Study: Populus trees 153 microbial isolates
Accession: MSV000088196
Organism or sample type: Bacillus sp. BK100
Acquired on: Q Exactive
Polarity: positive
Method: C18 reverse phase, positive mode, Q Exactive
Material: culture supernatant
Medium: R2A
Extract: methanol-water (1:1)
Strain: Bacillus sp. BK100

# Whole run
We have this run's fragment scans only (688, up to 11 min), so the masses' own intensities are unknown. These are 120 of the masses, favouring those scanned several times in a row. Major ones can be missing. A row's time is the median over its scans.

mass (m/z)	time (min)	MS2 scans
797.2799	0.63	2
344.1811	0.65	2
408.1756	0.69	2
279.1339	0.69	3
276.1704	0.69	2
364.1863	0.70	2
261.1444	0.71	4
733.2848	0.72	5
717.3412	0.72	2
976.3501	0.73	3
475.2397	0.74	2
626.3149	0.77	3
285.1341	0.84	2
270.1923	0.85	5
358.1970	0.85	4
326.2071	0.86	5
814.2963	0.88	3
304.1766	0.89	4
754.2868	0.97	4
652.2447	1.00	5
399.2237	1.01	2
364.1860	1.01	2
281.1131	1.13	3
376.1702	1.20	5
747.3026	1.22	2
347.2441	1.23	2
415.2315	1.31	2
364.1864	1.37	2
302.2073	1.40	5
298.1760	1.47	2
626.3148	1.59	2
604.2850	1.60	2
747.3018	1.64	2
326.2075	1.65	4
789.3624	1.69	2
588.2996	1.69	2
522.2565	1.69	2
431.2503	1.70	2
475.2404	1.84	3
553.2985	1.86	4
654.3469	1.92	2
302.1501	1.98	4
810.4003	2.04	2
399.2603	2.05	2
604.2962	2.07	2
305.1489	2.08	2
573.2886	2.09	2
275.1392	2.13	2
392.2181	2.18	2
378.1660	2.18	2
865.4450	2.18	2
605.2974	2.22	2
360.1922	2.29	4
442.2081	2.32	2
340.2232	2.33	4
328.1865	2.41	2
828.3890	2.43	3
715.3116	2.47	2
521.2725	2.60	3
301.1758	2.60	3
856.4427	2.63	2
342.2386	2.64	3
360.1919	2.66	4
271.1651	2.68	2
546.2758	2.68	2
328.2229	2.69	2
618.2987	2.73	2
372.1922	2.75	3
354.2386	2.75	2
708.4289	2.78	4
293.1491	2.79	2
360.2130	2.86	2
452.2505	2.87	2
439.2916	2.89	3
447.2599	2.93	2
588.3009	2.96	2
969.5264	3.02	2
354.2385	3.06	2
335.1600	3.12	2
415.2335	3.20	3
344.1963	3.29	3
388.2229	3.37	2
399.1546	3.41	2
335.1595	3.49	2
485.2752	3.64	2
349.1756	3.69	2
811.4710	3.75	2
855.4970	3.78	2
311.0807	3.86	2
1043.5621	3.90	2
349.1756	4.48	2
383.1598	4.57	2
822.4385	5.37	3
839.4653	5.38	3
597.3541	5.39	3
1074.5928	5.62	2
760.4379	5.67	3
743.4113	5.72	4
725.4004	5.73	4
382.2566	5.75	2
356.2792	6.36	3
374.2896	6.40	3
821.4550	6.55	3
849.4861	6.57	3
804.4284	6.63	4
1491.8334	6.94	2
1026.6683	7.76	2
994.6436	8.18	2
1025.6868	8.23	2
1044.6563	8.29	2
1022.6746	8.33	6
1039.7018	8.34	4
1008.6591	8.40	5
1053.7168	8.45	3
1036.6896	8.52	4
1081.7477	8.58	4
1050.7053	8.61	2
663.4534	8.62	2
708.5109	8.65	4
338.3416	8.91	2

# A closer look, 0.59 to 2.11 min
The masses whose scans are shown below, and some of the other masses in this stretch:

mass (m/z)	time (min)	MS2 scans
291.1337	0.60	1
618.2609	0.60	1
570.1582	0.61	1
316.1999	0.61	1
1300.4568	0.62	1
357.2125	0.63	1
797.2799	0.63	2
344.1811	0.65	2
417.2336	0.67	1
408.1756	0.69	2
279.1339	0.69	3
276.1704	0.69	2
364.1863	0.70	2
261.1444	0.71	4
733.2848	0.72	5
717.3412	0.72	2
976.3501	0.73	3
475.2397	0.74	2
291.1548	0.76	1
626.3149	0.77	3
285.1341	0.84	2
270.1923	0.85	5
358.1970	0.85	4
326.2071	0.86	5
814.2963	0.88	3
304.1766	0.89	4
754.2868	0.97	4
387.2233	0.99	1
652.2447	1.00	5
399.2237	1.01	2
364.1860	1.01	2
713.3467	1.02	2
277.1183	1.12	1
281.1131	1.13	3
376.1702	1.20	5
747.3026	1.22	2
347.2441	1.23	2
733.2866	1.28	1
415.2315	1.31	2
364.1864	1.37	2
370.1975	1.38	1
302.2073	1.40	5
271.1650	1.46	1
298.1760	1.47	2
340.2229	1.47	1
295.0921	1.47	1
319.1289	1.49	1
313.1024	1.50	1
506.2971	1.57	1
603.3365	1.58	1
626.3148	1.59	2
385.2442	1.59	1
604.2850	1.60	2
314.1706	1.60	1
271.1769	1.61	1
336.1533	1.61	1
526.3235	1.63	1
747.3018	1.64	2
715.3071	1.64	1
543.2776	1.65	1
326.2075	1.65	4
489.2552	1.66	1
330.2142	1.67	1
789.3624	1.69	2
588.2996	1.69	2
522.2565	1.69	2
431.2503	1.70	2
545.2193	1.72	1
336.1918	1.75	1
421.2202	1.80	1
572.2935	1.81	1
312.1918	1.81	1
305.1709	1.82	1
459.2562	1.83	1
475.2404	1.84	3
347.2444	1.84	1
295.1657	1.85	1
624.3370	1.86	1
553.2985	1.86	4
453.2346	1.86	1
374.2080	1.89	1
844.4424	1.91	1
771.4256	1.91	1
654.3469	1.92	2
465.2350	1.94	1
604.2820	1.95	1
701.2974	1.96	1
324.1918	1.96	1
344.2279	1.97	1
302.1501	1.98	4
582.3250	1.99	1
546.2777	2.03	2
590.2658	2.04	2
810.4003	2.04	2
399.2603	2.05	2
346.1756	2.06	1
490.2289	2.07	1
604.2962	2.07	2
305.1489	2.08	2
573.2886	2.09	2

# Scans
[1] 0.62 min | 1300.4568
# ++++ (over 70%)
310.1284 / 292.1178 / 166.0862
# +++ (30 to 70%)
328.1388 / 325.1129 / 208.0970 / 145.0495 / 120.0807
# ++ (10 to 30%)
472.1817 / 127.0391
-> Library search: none. Formula: undetermined. Small ions: 127.0391 C6H7O3+, 120.0807 C8H10N+.

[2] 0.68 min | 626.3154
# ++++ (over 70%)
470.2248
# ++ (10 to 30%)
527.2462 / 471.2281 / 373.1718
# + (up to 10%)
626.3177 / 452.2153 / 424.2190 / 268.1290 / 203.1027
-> Ion C27H44N7O10+, likely [M+H]+ of C27H43N7O10; structure open. Estimated probability 0.82. Likely class: Polypeptides.
Ranked candidates for C27H43N7O10 [M+H]+:
- 18% CC(C)C(N)C(=O)NCC(=O)N1CCCC1C(=O)N1CC(O)CC1C(=O)NCC(=O)N1CCCC1C(=O)NC(CO)C(=O)O (in silico)
- 82% none of these
Assigned peaks:
- 626.3177 C27H44N7O10+ (precursor)
- 527.2462 C22H35N6O9+
- 470.2248 C20H32N5O8+
- 452.2153 C20H30N5O7+
- 373.1718 C15H25N4O7+
- 268.1290 C12H18N3O4+
- 203.1027 C8H15N2O4+

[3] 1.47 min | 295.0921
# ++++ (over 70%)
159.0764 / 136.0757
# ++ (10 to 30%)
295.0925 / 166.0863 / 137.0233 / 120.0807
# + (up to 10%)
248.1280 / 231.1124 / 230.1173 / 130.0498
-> Ion C13H15N2O6+, likely [M+H]+ of C13H14N2O6; structure open. This scan alone may not settle the call. Estimated probability 0.71.
Assigned peaks:
- 295.0925 C13H15N2O6+ (precursor)
- 166.0863 C9H12NO2+
- 159.0764 C6H11N2O3+
- 137.0233 C7H5O3+
- 136.0757 C8H10NO+
- 130.0498 C5H8NO3+
- 120.0807 C8H10N+

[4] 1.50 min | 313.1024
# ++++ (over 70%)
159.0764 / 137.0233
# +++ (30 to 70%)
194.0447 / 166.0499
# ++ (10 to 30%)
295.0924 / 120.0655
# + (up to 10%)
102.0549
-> Tentatively CC(O)C(NC(=O)CNC(=O)c1cccc(O)c1O)C(=O)O or a related isomer (C13H16N2O7, [M+H]+). Estimated probability 0.60. Likely class: Carboxylic acids and derivatives.
Assigned peaks:
- 295.0924 C13H15N2O6+
- 194.0447 C9H8NO4+
- 166.0499 C8H8NO3+
- 159.0764 C6H11N2O3+
- 137.0233 C7H5O3+
- 120.0655 C4H10NO3+
- 102.0549 C4H8NO2+

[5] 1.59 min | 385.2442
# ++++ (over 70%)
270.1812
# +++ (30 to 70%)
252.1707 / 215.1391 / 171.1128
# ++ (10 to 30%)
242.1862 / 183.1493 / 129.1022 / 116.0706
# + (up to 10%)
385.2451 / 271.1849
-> Ion C18H33N4O5+, likely [M+H]+ of C18H32N4O5; structure open. Estimated probability 1.00. Likely class: Carboxylic acids and derivatives.
Ranked candidates for C18H32N4O5 [M+H]+:
- 16% CC(=O)NC(CCCCN)C(=O)NC(C(=O)N1CCCC1C(=O)O)C(C)C (in silico)
- 84% none of these
Assigned peaks:
- 385.2451 C18H33N4O5+ (precursor)
- 270.1812 C13H24N3O3+
- 252.1707 C13H22N3O2+
- 242.1862 C12H24N3O2+
- 215.1391 C10H19N2O3+
- 183.1493 C10H19N2O+
- 171.1128 C8H15N2O2+
- 129.1022 C6H13N2O+
- 116.0706 C5H10NO2+

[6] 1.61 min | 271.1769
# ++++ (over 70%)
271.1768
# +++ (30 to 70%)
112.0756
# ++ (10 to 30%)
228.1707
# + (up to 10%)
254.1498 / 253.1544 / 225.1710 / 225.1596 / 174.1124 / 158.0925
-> Ion formula probably C12H23N4O3+. Estimated probability 0.59.
Assigned peaks:
- 271.1768 C12H23N4O3+ (precursor)
- 254.1498 C12H20N3O3+
- 228.1707 C11H22N3O2+
- 225.1710 C11H21N4O+
- 174.1124 C8H16NO3+
- 158.0925 C6H12N3O2+
- 112.0756 C6H10NO+

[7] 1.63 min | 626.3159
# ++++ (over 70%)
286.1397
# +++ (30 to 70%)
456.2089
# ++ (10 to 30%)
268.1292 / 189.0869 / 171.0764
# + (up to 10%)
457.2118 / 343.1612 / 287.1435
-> Ion formula probably C27H44N7O10+. Estimated probability 0.66.
Assigned peaks:
- 456.2089 C19H30N5O8+
- 286.1397 C12H20N3O5+
- 268.1292 C12H18N3O4+
- 189.0869 C7H13N2O4+
- 171.0764 C7H11N2O3+

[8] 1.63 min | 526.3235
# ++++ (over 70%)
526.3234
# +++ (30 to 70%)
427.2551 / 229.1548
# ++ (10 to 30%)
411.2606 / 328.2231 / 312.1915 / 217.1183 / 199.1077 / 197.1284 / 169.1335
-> Ion formula probably C25H44N5O7+. This scan alone may not settle the call. Estimated probability 0.81.
Assigned peaks:
- 526.3234 C25H44N5O7+ (precursor)
- 427.2551 C20H35N4O6+
- 411.2606 C20H35N4O5+
- 328.2231 C16H30N3O4+
- 312.1915 C15H26N3O4+
- 229.1548 C11H21N2O3+
- 217.1183 C9H17N2O4+
- 199.1077 C9H15N2O3+
- 197.1284 C10H17N2O2+
- 169.1335 C9H17N2O+

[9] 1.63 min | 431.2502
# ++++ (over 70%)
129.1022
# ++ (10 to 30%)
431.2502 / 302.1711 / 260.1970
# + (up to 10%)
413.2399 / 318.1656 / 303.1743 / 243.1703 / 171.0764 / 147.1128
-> Ion C19H35N4O7+, likely [M+H]+ of C19H34N4O7; structure open. Estimated probability 0.99.
Assigned peaks:
- 431.2502 C19H35N4O7+ (precursor)
- 413.2399 C19H33N4O6+
- 318.1656 C13H24N3O6+
- 302.1711 C13H24N3O5+
- 260.1970 C12H26N3O3+
- 243.1703 C12H23N2O3+
- 171.0764 C7H11N2O3+
- 147.1128 C6H15N2O2+
- 129.1022 C6H13N2O+

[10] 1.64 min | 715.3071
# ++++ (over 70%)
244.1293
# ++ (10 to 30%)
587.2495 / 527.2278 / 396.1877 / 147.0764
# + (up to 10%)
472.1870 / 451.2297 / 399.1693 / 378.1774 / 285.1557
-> Ion formula probably C29H47N8O11S+. This scan alone may not settle the call. Estimated probability 0.75.
Assigned peaks:
- 587.2495 C24H39N6O9S+
- 244.1293 C10H18N3O4+
- 147.0764 C5H11N2O3+

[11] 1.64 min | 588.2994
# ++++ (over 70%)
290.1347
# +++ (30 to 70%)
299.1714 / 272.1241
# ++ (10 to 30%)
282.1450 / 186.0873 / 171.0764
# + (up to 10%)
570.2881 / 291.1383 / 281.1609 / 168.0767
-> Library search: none. Formula: undetermined. Small ions: 171.0764 C7H11N2O3+, 168.0767 C7H10N3O2+.

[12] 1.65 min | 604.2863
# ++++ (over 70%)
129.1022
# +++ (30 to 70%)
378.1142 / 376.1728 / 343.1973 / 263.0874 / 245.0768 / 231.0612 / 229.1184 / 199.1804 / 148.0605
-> Ion C25H42N5O12+, likely [M+H]+ of C25H41N5O12; structure open. Estimated probability 0.94.
Assigned peaks:
- 378.1142 C13H20N3O10+
- 376.1728 C15H26N3O8+
- 263.0874 C9H15N2O7+
- 245.0768 C9H13N2O6+
- 231.0612 C8H11N2O6+
- 229.1184 C10H17N2O4+
- 199.1804 C11H23N2O+
- 148.0605 C5H10NO4+
- 129.1022 C6H13N2O+

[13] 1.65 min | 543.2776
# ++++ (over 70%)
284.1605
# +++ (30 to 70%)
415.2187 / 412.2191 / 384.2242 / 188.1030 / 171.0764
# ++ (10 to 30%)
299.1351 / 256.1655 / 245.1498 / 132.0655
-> Ion C23H39N6O9+, likely [M+H]+ of C23H38N6O9; structure open. Estimated probability 0.98.
Assigned peaks:
- 415.2187 C18H31N4O7+
- 412.2191 C18H30N5O6+
- 284.1605 C13H22N3O4+
- 256.1655 C12H22N3O3+
- 245.1498 C11H21N2O4+
- 188.1030 C7H14N3O3+
- 171.0764 C7H11N2O3+
- 132.0655 C5H10NO3+

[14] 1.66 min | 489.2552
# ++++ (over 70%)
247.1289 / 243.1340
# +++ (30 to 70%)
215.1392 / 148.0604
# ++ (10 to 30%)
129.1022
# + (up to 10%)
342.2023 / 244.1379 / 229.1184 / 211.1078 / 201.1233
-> Ion C21H37N4O9+, likely [M+H]+ of C21H36N4O9; structure open. Estimated probability 0.98. Likely class: Polypeptides.
Assigned peaks:
- 342.2023 C16H28N3O5+
- 247.1289 C10H19N2O5+
- 243.1340 C11H19N2O4+
- 229.1184 C10H17N2O4+
- 215.1392 C10H19N2O3+
- 211.1078 C10H15N2O3+
- 201.1233 C9H17N2O3+
- 148.0604 C5H10NO4+
- 129.1022 C6H13N2O+

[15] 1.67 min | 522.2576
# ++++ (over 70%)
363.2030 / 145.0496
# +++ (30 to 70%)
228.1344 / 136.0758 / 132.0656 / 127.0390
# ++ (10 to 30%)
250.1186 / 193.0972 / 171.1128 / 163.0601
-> Ion C24H36N5O8+, likely [M+H]+ of C24H35N5O8; structure open. Estimated probability 0.95.
Assigned peaks:
- 250.1186 C12H16N3O3+
- 228.1344 C10H18N3O3+
- 193.0972 C10H13N2O2+
- 171.1128 C8H15N2O2+
- 163.0601 C6H11O5+
- 145.0496 C6H9O4+
- 136.0758 C8H10NO+
- 132.0656 C5H10NO3+
- 127.0390 C6H7O3+

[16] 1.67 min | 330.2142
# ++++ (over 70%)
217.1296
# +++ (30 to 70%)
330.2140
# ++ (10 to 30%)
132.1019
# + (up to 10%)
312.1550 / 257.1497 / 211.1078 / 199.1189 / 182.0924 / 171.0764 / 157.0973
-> Ion formula probably C14H28N5O4+. Estimated probability 0.77.
Assigned peaks:
- 330.2140 C14H28N5O4+ (precursor)
- 257.1497 C12H21N2O4+
- 217.1296 C8H17N4O3+
- 211.1078 C10H15N2O3+
- 199.1189 C8H15N4O2+
- 182.0924 C8H12N3O2+
- 171.0764 C7H11N2O3+
- 157.0973 C7H13N2O2+
- 132.1019 C6H14NO2+

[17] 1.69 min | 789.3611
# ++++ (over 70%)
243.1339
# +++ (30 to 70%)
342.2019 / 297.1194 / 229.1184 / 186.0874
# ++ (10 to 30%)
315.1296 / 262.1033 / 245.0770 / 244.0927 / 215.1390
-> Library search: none. Formula: undetermined.

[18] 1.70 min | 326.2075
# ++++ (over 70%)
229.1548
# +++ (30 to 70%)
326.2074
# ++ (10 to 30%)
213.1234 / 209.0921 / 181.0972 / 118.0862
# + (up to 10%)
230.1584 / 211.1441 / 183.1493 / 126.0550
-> Ion C16H28N3O4+, likely [M+H]+ of C16H27N3O4; structure open. Estimated probability 0.99. Likely class: Polypeptides.
Ranked candidates for C16H27N3O4 [M+H]+:
- 20% Pro-Pro-Ile, CCC(C)C(NC(=O)C1CCCN1C(=O)C1CCCN1)C(=O)O
- 8% Pro-Pro-Leu, CC(C)CC(NC(=O)C1CCCN1C(=O)C1CCCN1)C(=O)O
- 72% none of these
Assigned peaks:
- 326.2074 C16H28N3O4+ (precursor)
- 229.1548 C11H21N2O3+
- 213.1234 C10H17N2O3+
- 211.1441 C11H19N2O2+
- 209.0921 C10H13N2O3+
- 183.1493 C10H19N2O+
- 181.0972 C9H13N2O2+
- 126.0550 C6H8NO2+
- 118.0862 C5H12NO2+

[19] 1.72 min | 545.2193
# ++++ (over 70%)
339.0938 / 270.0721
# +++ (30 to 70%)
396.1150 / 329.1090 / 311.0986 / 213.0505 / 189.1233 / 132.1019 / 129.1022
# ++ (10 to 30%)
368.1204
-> Ion C21H33N6O11+, likely [M+H]+ of C21H32N6O11; structure open. Estimated probability 0.81.
Assigned peaks:
- 396.1150 C15H18N5O8+
- 270.0721 C10H12N3O6+
- 213.0505 C8H9N2O5+
- 189.1233 C8H17N2O3+
- 132.1019 C6H14NO2+
- 129.1022 C6H13N2O+

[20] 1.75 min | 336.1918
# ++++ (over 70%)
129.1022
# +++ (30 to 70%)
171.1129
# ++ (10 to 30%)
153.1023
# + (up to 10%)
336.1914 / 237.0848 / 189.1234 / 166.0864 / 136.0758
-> Ion C17H26N3O4+, likely [M+H]+ of C17H25N3O4; structure open. Estimated probability 1.00. Likely class: Carboxylic acids and derivatives.
Ranked candidates for C17H25N3O4 [M+H]+:
- 22% CC(=O)NC(CCCCN)C(=O)NC(Cc1ccccc1)C(=O)O (in silico)
- 78% none of these
Assigned peaks:
- 336.1914 C17H26N3O4+ (precursor)
- 189.1234 C8H17N2O3+
- 171.1129 C8H15N2O2+
- 166.0864 C9H12NO2+
- 153.1023 C8H13N2O+
- 136.0758 C8H10NO+
- 129.1022 C6H13N2O+

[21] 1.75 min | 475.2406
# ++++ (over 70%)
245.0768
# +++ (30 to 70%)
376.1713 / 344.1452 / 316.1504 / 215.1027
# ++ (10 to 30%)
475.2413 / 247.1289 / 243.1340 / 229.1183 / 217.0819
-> Ion C20H35N4O9+, likely [M+H]+ of C20H34N4O9; structure open. Estimated probability 0.99. Likely class: Polypeptides.
Assigned peaks:
- 475.2413 C20H35N4O9+ (precursor)
- 376.1713 C15H26N3O8+
- 344.1452 C14H22N3O7+
- 316.1504 C13H22N3O6+
- 247.1289 C10H19N2O5+
- 245.0768 C9H13N2O6+
- 243.1340 C11H19N2O4+
- 229.1183 C10H17N2O4+
- 217.0819 C8H13N2O5+
- 215.1027 C9H15N2O4+

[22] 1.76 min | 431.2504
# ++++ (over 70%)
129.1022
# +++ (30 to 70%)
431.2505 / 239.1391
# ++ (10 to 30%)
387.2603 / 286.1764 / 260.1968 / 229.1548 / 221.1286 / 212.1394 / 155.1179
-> Ion C19H35N4O7+, likely [M+H]+ of C19H34N4O7; structure open. Estimated probability 0.94.
Assigned peaks:
- 431.2505 C19H35N4O7+ (precursor)
- 387.2603 C18H35N4O5+
- 286.1764 C13H24N3O4+
- 260.1968 C12H26N3O3+
- 239.1391 C12H19N2O3+
- 229.1548 C11H21N2O3+
- 221.1286 C12H17N2O2+
- 212.1394 C10H18N3O2+
- 155.1179 C8H15N2O+
- 129.1022 C6H13N2O+

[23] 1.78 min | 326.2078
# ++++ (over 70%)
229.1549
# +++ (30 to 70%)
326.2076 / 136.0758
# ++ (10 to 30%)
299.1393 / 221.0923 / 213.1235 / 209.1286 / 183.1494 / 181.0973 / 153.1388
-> Ion C16H28N3O4+, likely [M+H]+ of C16H27N3O4; structure open. Estimated probability 1.00.
Assigned peaks:
- 326.2076 C16H28N3O4+ (precursor)
- 229.1549 C11H21N2O3+
- 213.1235 C10H17N2O3+
- 209.1286 C11H17N2O2+
- 183.1494 C10H19N2O+
- 181.0973 C9H13N2O2+
- 153.1388 C9H17N2+
- 136.0758 C8H10NO+

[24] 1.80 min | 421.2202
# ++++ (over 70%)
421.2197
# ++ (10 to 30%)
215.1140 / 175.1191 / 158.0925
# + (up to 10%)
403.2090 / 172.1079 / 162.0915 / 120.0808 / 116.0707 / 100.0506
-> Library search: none. Tentative formulas, best first: C19H29N6O5+ 0.28. Precursor loses H2O to 403.2090. Small ions: 172.1079 C7H14N3O2+, 158.0925 C6H12N3O2+, 120.0808 C8H10N+, 116.0707 C5H10NO2+, 100.0506 C3H6N3O+.

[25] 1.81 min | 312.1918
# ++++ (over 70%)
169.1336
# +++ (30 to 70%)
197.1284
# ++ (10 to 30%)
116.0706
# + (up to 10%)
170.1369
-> Tentatively Pro-Val-Pro, CC(C)C(NC(=O)C1CCCN1)C(=O)N1CCCC1C(=O)O or a related isomer (C15H25N3O4, [M+H]+). Estimated probability 0.52. Likely class: Carboxylic acids and derivatives.
Ranked candidates for C15H25N3O4 [M+H]+:
- 30% Pro-Val-Pro, CC(C)C(NC(=O)C1CCCN1)C(=O)N1CCCC1C(=O)O
- 11% Val-pro-pro, CC(C)C(N)C(=O)N1CCCC1C(=O)N1CCCC1C(=O)O
- 59% none of these
Assigned peaks:
- 197.1284 C10H17N2O2+
- 169.1336 C9H17N2O+
- 116.0706 C5H10NO2+

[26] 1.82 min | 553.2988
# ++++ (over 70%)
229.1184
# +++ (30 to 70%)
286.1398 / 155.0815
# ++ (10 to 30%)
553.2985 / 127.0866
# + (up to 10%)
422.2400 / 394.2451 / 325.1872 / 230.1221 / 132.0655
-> Ion C25H41N6O8+, likely [M+H]+ of C25H40N6O8; structure open. Estimated probability 0.91. Likely class: Polypeptides.
Assigned peaks:
- 553.2985 C25H41N6O8+ (precursor)
- 422.2400 C20H32N5O5+
- 286.1398 C12H20N3O5+
- 229.1184 C10H17N2O4+
- 155.0815 C7H11N2O2+
- 132.0655 C5H10NO3+
- 127.0866 C6H11N2O+

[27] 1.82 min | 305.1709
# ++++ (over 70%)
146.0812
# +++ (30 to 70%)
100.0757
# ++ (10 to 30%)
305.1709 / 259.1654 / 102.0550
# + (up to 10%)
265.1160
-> Ion C13H25N2O6+, likely [M+H]+ of C13H24N2O6; structure open. Estimated probability 1.00. Likely class: Carboxylic acids and derivatives.
Assigned peaks:
- 305.1709 C13H25N2O6+ (precursor)
- 259.1654 C12H23N2O4+
- 146.0812 C6H12NO3+
- 102.0550 C4H8NO2+
- 100.0757 C5H10NO+

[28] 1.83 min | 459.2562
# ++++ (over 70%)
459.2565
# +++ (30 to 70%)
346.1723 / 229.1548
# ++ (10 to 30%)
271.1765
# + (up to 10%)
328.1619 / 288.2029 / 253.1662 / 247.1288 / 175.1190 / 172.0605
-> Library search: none. Formula: undetermined.

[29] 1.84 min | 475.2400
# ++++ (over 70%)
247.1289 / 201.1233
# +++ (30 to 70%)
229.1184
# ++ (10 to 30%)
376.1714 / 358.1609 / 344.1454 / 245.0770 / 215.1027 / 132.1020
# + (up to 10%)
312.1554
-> Ion C20H35N4O9+, likely [M+H]+ of C20H34N4O9; structure open. This scan alone may not settle the call. Estimated probability 0.93.
Assigned peaks:
- 376.1714 C15H26N3O8+
- 358.1609 C15H24N3O7+
- 344.1454 C14H22N3O7+
- 312.1554 C14H22N3O5+
- 247.1289 C10H19N2O5+
- 245.0770 C9H13N2O6+
- 229.1184 C10H17N2O4+
- 215.1027 C9H15N2O4+
- 201.1233 C9H17N2O3+
- 132.1020 C6H14NO2+

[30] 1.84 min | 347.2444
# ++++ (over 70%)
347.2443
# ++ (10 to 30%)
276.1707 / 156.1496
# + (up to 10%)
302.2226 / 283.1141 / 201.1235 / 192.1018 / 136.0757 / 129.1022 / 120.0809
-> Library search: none. Tentative formulas, best first: C19H31N4O2+ 0.16. Precursor loses CH3NO to 302.2226. Small ions: 156.1496 C8H18N3+, 136.0757 C8H10NO+, 129.1022 C6H13N2O+, 120.0809 C8H10N+.

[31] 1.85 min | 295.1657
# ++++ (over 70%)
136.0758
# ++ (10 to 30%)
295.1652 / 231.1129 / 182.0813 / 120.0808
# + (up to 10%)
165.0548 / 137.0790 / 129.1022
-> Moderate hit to H-Tyr-Leu-OH, C(C(C)C)C(NC(=O)C(N)Cc1ccc(O)cc1)C(=O)O; C15H22N2O4 as [M+H]+. The formula is firmer than the structure. Ambiguous: H-Tyr-Ile-OH (CCC(C)C(NC(=O)C(N)Cc1ccc(O)cc1)C(=O)O) fits too.
Assigned peaks:
- 295.1652 C15H23N2O4+ (precursor)
- 136.0758 C8H10NO+
- 129.1022 C6H13N2O+
- 120.0808 C8H10N+

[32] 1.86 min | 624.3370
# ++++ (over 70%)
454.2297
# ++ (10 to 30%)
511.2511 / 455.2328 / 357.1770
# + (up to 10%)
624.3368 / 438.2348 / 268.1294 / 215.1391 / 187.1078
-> Ion formula probably C28H46N7O9+. Estimated probability 0.71.
Assigned peaks:
- 624.3368 C28H46N7O9+ (precursor)
- 511.2511 C22H35N6O8+
- 454.2297 C20H32N5O7+
- 438.2348 C20H32N5O6+
- 357.1770 C15H25N4O6+
- 268.1294 C12H18N3O4+
- 215.1391 C10H19N2O3+
- 187.1078 C8H15N2O3+

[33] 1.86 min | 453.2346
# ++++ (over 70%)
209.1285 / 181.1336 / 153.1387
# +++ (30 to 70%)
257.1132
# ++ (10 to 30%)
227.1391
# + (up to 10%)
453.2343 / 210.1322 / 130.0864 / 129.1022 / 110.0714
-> Ion C21H33N4O7+, likely [M+H]+ of C21H32N4O7; structure open. Estimated probability 0.85.
Assigned peaks:
- 453.2343 C21H33N4O7+ (precursor)
- 257.1132 C11H17N2O5+
- 227.1391 C11H19N2O3+
- 209.1285 C11H17N2O2+
- 181.1336 C10H17N2O+
- 153.1387 C9H17N2+
- 130.0864 C6H12NO2+
- 129.1022 C6H13N2O+
- 110.0714 C5H8N3+

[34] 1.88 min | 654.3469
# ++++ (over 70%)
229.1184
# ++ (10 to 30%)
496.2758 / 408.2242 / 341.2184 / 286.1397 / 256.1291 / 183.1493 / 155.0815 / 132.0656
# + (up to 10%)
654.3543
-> Ion C29H48N7O10+, likely [M+H]+ of C29H47N7O10; structure open. Estimated probability 0.80.
Assigned peaks:
- 496.2758 C23H38N5O7+
- 286.1397 C12H20N3O5+
- 256.1291 C11H18N3O4+
- 229.1184 C10H17N2O4+
- 183.1493 C10H19N2O+
- 155.0815 C7H11N2O2+
- 132.0656 C5H10NO3+

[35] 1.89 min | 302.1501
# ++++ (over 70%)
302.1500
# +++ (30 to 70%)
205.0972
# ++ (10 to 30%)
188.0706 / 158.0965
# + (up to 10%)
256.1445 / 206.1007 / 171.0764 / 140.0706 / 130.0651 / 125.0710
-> The ion is C16H20N3O3+. Estimated probability 0.93.
Assigned peaks:
- 302.1500 C16H20N3O3+ (precursor)
- 256.1445 C15H18N3O+
- 205.0972 C11H13N2O2+
- 188.0706 C11H10NO2+
- 171.0764 C7H11N2O3+
- 158.0965 C11H12N+
- 140.0706 C7H10NO2+
- 130.0651 C9H8N+
- 125.0710 C6H9N2O+

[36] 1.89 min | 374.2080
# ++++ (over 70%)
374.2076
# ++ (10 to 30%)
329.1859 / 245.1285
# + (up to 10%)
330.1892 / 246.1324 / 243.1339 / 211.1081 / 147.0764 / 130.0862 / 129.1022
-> Ion formula probably C20H28N3O4+. This ion alone may not settle the call. Estimated probability 0.72.
Assigned peaks:
- 374.2076 C20H28N3O4+ (precursor)
- 329.1859 C19H25N2O3+
- 245.1285 C14H17N2O2+
- 243.1339 C11H19N2O4+
- 211.1081 C10H15N2O3+
- 147.0764 C5H11N2O3+
- 130.0862 C6H12NO2+
- 129.1022 C6H13N2O+

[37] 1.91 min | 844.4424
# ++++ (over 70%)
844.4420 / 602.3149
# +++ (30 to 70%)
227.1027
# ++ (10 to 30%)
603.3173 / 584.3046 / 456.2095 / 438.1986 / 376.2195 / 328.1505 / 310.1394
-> Ion formula probably C36H62N9O14+. Estimated probability 0.68.
Assigned peaks:
- 844.4420 C36H62N9O14+ (precursor)
- 328.1505 C14H22N3O6+
- 310.1394 C14H20N3O5+
- 227.1027 C10H15N2O4+

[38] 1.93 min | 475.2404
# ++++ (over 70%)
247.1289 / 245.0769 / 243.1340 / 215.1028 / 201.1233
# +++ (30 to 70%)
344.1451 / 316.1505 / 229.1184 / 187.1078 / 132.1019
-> Ion C20H35N4O9+, likely [M+H]+ of C20H34N4O9; structure open. Estimated probability 0.99. Likely class: Polypeptides.
Assigned peaks:
- 344.1451 C14H22N3O7+
- 316.1505 C13H22N3O6+
- 247.1289 C10H19N2O5+
- 245.0769 C9H13N2O6+
- 243.1340 C11H19N2O4+
- 229.1184 C10H17N2O4+
- 215.1028 C9H15N2O4+
- 201.1233 C9H17N2O3+
- 187.1078 C8H15N2O3+
- 132.1019 C6H14NO2+

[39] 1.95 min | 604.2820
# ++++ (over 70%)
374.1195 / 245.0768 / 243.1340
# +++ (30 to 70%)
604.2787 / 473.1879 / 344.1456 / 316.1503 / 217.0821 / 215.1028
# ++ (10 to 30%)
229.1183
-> Ion C25H42N5O12+, likely [M+H]+ of C25H41N5O12; structure open. Estimated probability 0.99.
Assigned peaks:
- 604.2787 C25H42N5O12+ (precursor)
- 473.1879 C19H29N4O10+
- 374.1195 C14H20N3O9+
- 344.1456 C14H22N3O7+
- 316.1503 C13H22N3O6+
- 245.0768 C9H13N2O6+
- 243.1340 C11H19N2O4+
- 229.1183 C10H17N2O4+
- 217.0821 C8H13N2O5+
- 215.1028 C9H15N2O4+

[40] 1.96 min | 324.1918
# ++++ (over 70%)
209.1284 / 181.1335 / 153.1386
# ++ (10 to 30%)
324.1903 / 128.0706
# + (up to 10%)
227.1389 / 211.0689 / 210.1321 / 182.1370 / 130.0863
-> Ion C16H26N3O4+, likely [M+H]+ of C16H25N3O4; structure open. Estimated probability 0.98. Likely class: Carboxylic acids and derivatives.
Assigned peaks:
- 324.1903 C16H26N3O4+ (precursor)
- 227.1389 C11H19N2O3+
- 209.1284 C11H17N2O2+
- 181.1335 C10H17N2O+
- 153.1386 C9H17N2+
- 130.0863 C6H12NO2+
- 128.0706 C6H10NO2+

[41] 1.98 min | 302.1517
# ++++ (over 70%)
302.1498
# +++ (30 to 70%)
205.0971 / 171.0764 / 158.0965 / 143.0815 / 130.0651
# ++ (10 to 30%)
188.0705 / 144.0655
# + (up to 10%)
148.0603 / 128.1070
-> Ion C16H20N3O3+, likely [M+H]+ of C16H19N3O3; structure open. Estimated probability 0.97.
Ranked candidates for C16H19N3O3 [M+H]+:
- 11% prolyltryptophan, O=C(O)C(Cc1c[nH]c2ccccc12)NC(=O)C1CCCN1
- 89% none of these
Assigned peaks:
- 302.1498 C16H20N3O3+ (precursor)
- 205.0971 C11H13N2O2+
- 188.0705 C11H10NO2+
- 171.0764 C7H11N2O3+
- 158.0965 C11H12N+
- 144.0655 C6H10NO3+
- 143.0815 C6H11N2O2+
- 130.0651 C9H8N+
- 128.1070 C7H14NO+

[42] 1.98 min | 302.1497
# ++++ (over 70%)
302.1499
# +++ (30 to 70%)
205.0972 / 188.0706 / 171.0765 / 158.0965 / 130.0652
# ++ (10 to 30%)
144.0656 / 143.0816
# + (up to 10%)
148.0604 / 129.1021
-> Ion C16H20N3O3+, likely [M+H]+ of C16H19N3O3; structure open. Estimated probability 0.97.
Ranked candidates for C16H19N3O3 [M+H]+:
- 11% prolyltryptophan, O=C(O)C(Cc1c[nH]c2ccccc12)NC(=O)C1CCCN1
- 89% none of these
Assigned peaks:
- 302.1499 C16H20N3O3+ (precursor)
- 205.0972 C11H13N2O2+
- 188.0706 C11H10NO2+
- 171.0765 C7H11N2O3+
- 158.0965 C11H12N+
- 144.0656 C6H10NO3+
- 143.0816 C6H11N2O2+
- 130.0652 C9H8N+
- 129.1021 C6H13N2O+

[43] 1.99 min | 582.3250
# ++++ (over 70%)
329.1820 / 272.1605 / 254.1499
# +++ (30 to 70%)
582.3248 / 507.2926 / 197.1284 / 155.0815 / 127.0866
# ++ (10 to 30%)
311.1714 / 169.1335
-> Ion C26H44N7O8+, likely [M+H]+ of C26H43N7O8; structure open. Estimated probability 0.92. Likely class: Polypeptides.
Assigned peaks:
- 582.3248 C26H44N7O8+ (precursor)
- 507.2926 C24H39N6O6+
- 329.1820 C14H25N4O5+
- 272.1605 C12H22N3O4+
- 254.1499 C12H20N3O3+
- 197.1284 C10H17N2O2+
- 169.1335 C9H17N2O+
- 155.0815 C7H11N2O2+
- 127.0866 C6H11N2O+

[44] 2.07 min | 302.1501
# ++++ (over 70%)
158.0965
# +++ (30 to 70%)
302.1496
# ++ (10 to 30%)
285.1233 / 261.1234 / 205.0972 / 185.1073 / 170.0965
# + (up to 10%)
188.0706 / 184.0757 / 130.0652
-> Ion C16H20N3O3+, likely [M+H]+ of C16H19N3O3; structure open. Estimated probability 0.97.
Ranked candidates for C16H19N3O3 [M+H]+:
- 16% CC(NC(=O)C1Cc2c([nH]c3ccccc23)C(C)N1)C(=O)O (in silico)
- 84% none of these
Assigned peaks:
- 302.1496 C16H20N3O3+ (precursor)
- 285.1233 C16H17N2O3+
- 261.1234 C14H17N2O3+
- 205.0972 C11H13N2O2+
- 188.0706 C11H10NO2+
- 185.1073 C12H13N2+
- 184.0757 C12H10NO+
- 170.0965 C12H12N+
- 158.0965 C11H12N+
- 130.0652 C9H8N+

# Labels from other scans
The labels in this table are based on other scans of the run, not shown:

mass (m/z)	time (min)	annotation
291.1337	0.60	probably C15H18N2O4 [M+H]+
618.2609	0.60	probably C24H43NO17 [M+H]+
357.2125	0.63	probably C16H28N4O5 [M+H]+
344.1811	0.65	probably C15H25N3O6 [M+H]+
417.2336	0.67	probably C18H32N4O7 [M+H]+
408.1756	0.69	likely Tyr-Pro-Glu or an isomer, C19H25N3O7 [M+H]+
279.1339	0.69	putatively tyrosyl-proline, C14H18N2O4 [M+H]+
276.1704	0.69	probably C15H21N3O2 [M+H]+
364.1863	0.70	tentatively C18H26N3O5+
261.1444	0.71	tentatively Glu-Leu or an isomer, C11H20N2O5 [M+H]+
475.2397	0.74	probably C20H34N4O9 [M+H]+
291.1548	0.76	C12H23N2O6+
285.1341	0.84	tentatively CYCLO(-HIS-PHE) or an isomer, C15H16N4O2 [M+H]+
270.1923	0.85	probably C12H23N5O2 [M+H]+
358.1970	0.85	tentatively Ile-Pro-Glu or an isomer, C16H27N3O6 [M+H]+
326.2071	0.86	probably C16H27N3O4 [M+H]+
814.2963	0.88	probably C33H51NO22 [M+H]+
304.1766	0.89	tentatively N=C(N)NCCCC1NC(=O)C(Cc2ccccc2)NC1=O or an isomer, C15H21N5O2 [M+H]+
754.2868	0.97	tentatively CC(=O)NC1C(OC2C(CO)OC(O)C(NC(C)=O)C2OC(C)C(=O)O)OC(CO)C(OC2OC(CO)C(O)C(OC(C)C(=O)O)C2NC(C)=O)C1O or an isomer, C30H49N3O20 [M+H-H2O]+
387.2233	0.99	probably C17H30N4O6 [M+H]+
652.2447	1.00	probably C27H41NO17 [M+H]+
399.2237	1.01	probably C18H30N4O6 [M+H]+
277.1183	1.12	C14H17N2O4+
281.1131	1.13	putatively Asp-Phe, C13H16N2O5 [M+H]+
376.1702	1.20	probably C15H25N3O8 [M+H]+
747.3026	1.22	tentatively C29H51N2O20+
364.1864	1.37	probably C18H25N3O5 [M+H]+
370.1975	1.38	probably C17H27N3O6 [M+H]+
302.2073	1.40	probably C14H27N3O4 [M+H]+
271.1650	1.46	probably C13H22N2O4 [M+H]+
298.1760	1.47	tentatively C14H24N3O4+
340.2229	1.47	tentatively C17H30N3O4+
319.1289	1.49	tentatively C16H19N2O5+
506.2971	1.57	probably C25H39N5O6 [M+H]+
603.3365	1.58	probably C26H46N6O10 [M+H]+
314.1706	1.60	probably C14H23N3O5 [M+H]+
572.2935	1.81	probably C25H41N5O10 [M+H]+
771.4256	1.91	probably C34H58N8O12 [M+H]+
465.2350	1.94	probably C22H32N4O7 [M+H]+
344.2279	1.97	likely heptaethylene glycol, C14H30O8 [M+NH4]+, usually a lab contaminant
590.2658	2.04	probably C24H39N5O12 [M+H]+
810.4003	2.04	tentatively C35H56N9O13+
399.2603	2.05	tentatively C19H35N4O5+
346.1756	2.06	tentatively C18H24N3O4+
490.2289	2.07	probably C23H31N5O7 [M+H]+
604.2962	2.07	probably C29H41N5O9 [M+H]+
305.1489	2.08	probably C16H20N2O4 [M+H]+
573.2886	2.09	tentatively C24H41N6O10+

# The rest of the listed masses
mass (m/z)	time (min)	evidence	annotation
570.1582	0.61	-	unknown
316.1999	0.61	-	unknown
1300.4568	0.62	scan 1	unknown
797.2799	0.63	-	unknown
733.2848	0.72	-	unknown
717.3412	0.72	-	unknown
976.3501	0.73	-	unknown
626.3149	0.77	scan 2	probably C27H43N7O10 [M+H]+
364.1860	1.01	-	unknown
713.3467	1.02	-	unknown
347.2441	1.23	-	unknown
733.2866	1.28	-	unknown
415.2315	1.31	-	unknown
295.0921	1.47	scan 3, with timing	probably [M+H-H2O]+ of the molecule that gives 313.1024 (tentatively CC(O)C(NC(=O)CNC(=O)c1cccc(O)c1O)C(=O)O or an isomer)
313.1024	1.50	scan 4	tentatively CC(O)C(NC(=O)CNC(=O)c1cccc(O)c1O)C(=O)O or an isomer, C13H16N2O7 [M+H]+
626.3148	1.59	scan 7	tentatively C27H44N7O10+
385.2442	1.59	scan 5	probably C18H32N4O5 [M+H]+
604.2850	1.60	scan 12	probably C25H41N5O12 [M+H]+
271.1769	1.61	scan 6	tentatively C12H23N4O3+
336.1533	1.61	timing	probably [M+Na]+ of the molecule that gives 314.1706 (C14H23N3O5)
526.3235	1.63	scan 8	tentatively C25H44N5O7+
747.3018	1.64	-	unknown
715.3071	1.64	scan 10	tentatively C29H47N8O11S+
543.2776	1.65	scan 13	probably C23H38N6O9 [M+H]+
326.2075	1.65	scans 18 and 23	probably C16H27N3O4 [M+H]+
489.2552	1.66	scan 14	probably C21H36N4O9 [M+H]+
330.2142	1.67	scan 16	tentatively C14H28N5O4+
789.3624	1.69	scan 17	unknown
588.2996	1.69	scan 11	unknown
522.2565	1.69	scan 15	probably C24H35N5O8 [M+H]+
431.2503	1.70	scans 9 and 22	probably C19H34N4O7 [M+H]+
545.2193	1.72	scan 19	probably C21H32N6O11 [M+H]+
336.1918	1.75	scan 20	probably C17H25N3O4 [M+H]+
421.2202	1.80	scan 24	unknown
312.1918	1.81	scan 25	tentatively Pro-Val-Pro or an isomer, C15H25N3O4 [M+H]+
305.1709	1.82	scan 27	probably C13H24N2O6 [M+H]+
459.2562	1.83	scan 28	unknown
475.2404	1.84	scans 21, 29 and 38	probably C20H34N4O9 [M+H]+
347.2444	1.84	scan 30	unknown
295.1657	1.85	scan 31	tentatively H-Tyr-Leu-OH or an isomer, C15H22N2O4 [M+H]+
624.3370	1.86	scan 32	tentatively C28H46N7O9+
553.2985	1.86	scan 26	probably C25H40N6O8 [M+H]+
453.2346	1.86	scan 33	probably C21H32N4O7 [M+H]+
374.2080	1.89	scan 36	tentatively C20H28N3O4+
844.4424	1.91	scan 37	tentatively C36H62N9O14+
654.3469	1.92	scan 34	probably C29H47N7O10 [M+H]+
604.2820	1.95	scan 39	probably C25H41N5O12 [M+H]+
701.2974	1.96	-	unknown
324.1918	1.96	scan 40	probably C16H25N3O4 [M+H]+
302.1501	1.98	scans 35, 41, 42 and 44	probably C16H19N3O3 [M+H]+
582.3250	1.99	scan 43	probably C26H43N7O8 [M+H]+
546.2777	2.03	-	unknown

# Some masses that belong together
- At 1.50 min, 2 masses probably come from one molecule, tentatively CC(O)C(NC(=O)CNC(=O)c1cccc(O)c1O)C(=O)O or an isomer (C13H16N2O7): 313.1024 [M+H]+ and 295.0921 [M+H-H2O]+.
- At 1.60 min, 2 masses probably come from one molecule, C14H23N3O5: 314.1706 [M+H]+ and 336.1533 [M+Na]+.